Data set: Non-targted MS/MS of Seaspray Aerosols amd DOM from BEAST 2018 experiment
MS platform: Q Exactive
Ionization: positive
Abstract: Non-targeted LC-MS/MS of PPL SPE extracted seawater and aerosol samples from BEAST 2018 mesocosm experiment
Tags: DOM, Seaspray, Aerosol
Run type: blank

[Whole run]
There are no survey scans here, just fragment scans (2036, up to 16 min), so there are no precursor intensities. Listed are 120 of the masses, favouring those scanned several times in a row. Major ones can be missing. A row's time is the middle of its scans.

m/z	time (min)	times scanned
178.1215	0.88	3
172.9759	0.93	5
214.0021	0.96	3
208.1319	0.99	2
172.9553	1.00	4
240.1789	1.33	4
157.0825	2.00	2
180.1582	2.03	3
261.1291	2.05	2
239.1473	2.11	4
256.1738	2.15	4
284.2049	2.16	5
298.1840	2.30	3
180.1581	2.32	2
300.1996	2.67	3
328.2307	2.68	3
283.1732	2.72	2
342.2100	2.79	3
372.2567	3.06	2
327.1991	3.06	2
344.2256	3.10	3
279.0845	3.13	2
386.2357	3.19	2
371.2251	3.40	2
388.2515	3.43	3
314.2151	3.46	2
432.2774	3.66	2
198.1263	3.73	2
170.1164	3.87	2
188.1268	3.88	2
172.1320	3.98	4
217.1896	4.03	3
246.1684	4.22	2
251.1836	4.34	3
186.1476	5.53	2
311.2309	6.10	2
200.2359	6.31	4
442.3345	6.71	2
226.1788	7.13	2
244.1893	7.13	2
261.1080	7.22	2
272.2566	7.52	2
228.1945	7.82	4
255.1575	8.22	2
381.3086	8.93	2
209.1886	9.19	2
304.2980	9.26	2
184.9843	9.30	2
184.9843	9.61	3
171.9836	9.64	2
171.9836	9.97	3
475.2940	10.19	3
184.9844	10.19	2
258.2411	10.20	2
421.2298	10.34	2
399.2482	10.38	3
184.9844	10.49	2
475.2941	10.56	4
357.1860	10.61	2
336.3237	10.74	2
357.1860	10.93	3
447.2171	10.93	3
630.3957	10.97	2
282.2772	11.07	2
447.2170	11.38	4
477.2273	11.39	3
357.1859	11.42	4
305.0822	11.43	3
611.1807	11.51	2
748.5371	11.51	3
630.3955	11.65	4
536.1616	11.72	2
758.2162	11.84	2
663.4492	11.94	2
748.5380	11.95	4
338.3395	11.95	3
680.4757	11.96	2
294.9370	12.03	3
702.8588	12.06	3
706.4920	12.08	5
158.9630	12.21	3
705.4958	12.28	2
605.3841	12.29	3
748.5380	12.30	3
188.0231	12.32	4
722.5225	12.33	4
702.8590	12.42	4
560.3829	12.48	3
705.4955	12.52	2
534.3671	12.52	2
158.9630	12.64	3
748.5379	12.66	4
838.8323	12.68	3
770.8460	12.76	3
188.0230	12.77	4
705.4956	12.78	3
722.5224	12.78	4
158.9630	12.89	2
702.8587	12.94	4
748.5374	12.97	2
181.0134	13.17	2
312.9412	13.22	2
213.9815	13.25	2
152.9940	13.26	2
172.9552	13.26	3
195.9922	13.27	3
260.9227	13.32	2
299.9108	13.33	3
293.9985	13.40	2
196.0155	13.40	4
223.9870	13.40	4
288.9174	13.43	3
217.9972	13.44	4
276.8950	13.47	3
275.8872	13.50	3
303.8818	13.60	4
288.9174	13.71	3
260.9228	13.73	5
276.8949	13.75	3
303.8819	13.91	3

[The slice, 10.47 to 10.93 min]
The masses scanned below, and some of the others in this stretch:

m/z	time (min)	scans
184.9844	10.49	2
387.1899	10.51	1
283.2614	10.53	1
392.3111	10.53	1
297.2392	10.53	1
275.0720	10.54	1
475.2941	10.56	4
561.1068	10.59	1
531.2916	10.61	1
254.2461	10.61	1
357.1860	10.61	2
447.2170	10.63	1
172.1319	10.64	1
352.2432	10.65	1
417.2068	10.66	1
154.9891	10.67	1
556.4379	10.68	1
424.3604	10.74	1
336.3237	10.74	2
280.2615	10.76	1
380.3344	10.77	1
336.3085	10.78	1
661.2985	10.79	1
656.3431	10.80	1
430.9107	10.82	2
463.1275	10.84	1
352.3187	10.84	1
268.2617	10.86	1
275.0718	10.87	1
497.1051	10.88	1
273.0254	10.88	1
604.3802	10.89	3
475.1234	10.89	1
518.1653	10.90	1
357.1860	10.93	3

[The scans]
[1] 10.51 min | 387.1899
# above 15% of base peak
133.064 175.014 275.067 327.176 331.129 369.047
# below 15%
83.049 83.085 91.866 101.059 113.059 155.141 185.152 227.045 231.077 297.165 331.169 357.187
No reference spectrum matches. Ranked ion formulas (unconfirmed): C19H32O6P+, score 0.08. Mass differences fit C4H8 to 331.129.

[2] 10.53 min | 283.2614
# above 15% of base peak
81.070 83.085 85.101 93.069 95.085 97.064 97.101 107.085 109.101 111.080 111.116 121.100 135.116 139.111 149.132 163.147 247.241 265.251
Composition C18H35O2+; not identified further. (p = 1.00)

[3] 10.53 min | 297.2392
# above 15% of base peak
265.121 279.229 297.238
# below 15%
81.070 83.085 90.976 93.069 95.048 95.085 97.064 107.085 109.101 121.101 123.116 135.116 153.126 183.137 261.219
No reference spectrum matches. Formula: undetermined. Mass differences fit H2O to 279.229, 2 H2O to 261.219.

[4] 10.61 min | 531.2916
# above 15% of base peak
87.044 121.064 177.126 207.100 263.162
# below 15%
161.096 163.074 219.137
Composition C30H43O8+; not identified further. (p = 0.99) Class: Benzene and substituted derivatives.

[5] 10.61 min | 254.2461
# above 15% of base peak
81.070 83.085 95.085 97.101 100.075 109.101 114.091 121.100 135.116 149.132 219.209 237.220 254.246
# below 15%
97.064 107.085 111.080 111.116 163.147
Ion C16H32NO+, likely [M+H]+ of C16H31NO; structure open. (p = 0.74)

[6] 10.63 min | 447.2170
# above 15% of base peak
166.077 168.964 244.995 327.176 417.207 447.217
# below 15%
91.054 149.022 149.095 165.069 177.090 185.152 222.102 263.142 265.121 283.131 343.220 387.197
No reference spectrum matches. Formula: undetermined. Mass differences fit CH2O to 417.207, C2H4O2 to 387.197.

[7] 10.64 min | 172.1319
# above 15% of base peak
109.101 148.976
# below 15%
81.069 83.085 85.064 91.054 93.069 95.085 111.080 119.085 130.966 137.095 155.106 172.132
Ion C9H18NO2+, likely [M+NH4]+ of C9H14O2; structure open. Much of the strong signal is not assigned to this ion.

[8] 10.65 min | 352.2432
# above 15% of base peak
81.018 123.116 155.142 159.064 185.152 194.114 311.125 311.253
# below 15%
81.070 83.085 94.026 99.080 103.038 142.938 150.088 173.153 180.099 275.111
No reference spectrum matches. Formula: undetermined.

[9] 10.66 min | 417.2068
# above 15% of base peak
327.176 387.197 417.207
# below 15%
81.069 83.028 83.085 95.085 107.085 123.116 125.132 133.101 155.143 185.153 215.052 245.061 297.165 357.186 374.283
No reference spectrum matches. Ranked ion formulas (unconfirmed): C24H33O4S+, score 0.40. Mass differences fit CH2O to 387.197, C2H4O2 to 357.186.

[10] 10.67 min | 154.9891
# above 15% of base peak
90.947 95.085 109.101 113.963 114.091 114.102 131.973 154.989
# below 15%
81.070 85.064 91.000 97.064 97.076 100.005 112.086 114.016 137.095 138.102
Reads as iron adduct ion (FeC4H7N2O+). (p = 0.92)

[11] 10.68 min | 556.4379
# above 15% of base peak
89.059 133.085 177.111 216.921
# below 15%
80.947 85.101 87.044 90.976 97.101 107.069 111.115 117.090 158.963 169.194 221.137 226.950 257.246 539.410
[M+NH4]+ of C28H58O9; a weak lead is Octaethylene glycol monododecyl ether, CCCCCCCCCCCCOCCOCCOCCOCCOCCOCCOCCOCCO or something close to it. (p = 0.56) Class: Organooxygen compounds.

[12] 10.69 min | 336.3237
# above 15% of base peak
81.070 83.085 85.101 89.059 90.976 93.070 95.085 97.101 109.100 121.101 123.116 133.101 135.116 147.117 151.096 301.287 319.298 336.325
Ion C22H42NO+, likely [M+H]+ of C22H41NO; structure open. (p = 0.94)

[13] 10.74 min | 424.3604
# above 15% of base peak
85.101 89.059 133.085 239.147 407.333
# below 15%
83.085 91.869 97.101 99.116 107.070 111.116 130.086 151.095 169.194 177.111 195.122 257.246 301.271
[M+NH4]+ of C22H46O6; probably Laureth-5, CCCCCCCCCCCCOCCOCCOCCOCCOCCO or a near isomer. (p = 0.82) Class: Organooxygen compounds.

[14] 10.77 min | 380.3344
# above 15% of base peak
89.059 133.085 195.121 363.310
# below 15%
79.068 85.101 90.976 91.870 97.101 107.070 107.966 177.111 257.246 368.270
[M+NH4]+ of C20H42O5; probably 3,6,9,12-Tetraoxatetracosan-1-ol, CCCCCCCCCCCCOCCOCCOCCOCCO or a near isomer. (p = 0.82) Class: Organooxygen compounds.

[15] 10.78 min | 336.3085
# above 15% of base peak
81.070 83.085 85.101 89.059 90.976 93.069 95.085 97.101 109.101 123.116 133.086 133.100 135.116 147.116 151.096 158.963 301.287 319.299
[M+NH4]+ of C18H38O4; probably Triethylene Glycol Monododecyl Ether, CCCCCCCCCCCCOCCOCCOCCO or a near isomer. (p = 0.76)

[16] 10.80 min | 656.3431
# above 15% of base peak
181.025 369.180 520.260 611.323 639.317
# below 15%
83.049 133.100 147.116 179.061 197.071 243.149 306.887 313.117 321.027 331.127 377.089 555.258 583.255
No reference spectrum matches. Formula: undetermined. Mass differences fit NH3 to 639.317, CH3NO to 611.323.

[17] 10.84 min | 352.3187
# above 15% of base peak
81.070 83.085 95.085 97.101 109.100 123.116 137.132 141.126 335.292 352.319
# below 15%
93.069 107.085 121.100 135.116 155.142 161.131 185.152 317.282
Tentatively the lipid FA 22:3 (C22H38O2, [M+NH4]+). (p = 0.55)

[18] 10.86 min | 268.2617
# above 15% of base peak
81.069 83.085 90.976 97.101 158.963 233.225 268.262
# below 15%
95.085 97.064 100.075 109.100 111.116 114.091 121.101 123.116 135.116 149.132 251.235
Best ion formula, uncertain: C17H34NO+.

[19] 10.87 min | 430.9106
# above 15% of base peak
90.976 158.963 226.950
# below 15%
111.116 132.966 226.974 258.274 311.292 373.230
Reads as salt cluster ion. (p = 0.84)

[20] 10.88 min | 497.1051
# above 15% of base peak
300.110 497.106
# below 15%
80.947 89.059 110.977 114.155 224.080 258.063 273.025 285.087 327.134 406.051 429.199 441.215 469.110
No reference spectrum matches. Formula: undetermined.

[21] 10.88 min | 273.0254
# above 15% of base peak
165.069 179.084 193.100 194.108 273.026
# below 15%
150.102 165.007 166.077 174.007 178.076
Best ion formula, uncertain: C15H14Br+. (p = 0.90)

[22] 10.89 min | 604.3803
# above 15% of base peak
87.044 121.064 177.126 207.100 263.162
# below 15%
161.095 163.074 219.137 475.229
Likely Cc1cc(CCC(=O)OCCOCCOCCOC(=O)CCc2cc(C)c(O)c(C(C)(C)C)c2)cc(C(C)(C)C)c1O (C34H50O8, [M+NH4]+). (p = 0.85).
Ranked candidates for C34H50O8 [M+NH4]+:
Cc1cc(CCC(=O)OCCOCCOCCOC(=O)CCc2cc(C)c(O)c(C(C)(C)C)c2)cc(C(C)(C)C)c1O: 0.85
none of these: 0.15

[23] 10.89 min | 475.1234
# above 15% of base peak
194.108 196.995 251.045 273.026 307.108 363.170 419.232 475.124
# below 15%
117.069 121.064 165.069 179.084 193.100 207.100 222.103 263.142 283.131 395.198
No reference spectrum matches. Formula: undetermined.

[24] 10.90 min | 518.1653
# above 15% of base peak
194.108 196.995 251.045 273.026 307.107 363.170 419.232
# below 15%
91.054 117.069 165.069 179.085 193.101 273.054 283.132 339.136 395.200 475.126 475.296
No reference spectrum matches. Formula: undetermined.

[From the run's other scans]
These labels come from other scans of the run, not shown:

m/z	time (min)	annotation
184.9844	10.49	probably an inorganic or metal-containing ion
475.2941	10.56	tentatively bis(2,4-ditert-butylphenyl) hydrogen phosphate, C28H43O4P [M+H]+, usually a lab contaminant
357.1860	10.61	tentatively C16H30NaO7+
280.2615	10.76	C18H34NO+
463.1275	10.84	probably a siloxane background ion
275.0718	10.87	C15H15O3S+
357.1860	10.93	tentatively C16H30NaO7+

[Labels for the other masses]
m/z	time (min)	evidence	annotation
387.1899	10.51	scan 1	unassigned
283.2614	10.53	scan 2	C18H35O2+
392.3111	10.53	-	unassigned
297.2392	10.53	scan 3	unassigned
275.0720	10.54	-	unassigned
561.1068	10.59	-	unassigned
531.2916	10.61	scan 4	C30H43O8+
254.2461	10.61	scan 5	probably C16H31NO [M+H]+
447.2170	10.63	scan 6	unassigned
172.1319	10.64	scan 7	probably C9H14O2 [M+NH4]+ (the spectrum may be mixed)
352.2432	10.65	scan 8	unassigned
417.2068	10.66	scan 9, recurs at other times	unassigned (perhaps background, or a peak's tail)
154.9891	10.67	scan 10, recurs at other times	probably an iron adduct ion (perhaps background, or a peak's tail)
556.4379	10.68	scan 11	tentatively Octaethylene glycol monododecyl ether or an isomer, C28H58O9 [M+NH4]+, usually a lab contaminant
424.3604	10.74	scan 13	likely Laureth-5 or an isomer, C22H46O6 [M+NH4]+, usually a lab contaminant
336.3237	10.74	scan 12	probably C22H41NO [M+H]+
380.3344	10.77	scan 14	likely 3,6,9,12-Tetraoxatetracosan-1-ol or an isomer, C20H42O5 [M+NH4]+, usually a lab contaminant
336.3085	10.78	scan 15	likely Triethylene Glycol Monododecyl Ether or an isomer, C18H38O4 [M+NH4]+, usually a lab contaminant
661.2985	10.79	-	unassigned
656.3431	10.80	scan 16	unassigned
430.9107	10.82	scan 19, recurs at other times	probably a salt cluster ion (perhaps background, or a peak's tail)
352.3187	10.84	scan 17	tentatively FA 22:3, C22H38O2 [M+NH4]+
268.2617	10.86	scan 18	tentatively C17H34NO+
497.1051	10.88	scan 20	unassigned
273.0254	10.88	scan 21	tentatively C15H14Br+
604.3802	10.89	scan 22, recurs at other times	likely Cc1cc(CCC(=O)OCCOCCOCCOC(=O)CCc2cc(C)c(O)c(C(C)(C)C)c2)cc(C(C)(C)C)c1O, C34H50O8 [M+NH4]+, usually a lab contaminant (perhaps background, or a peak's tail)
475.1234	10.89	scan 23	unassigned
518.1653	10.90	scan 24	unassigned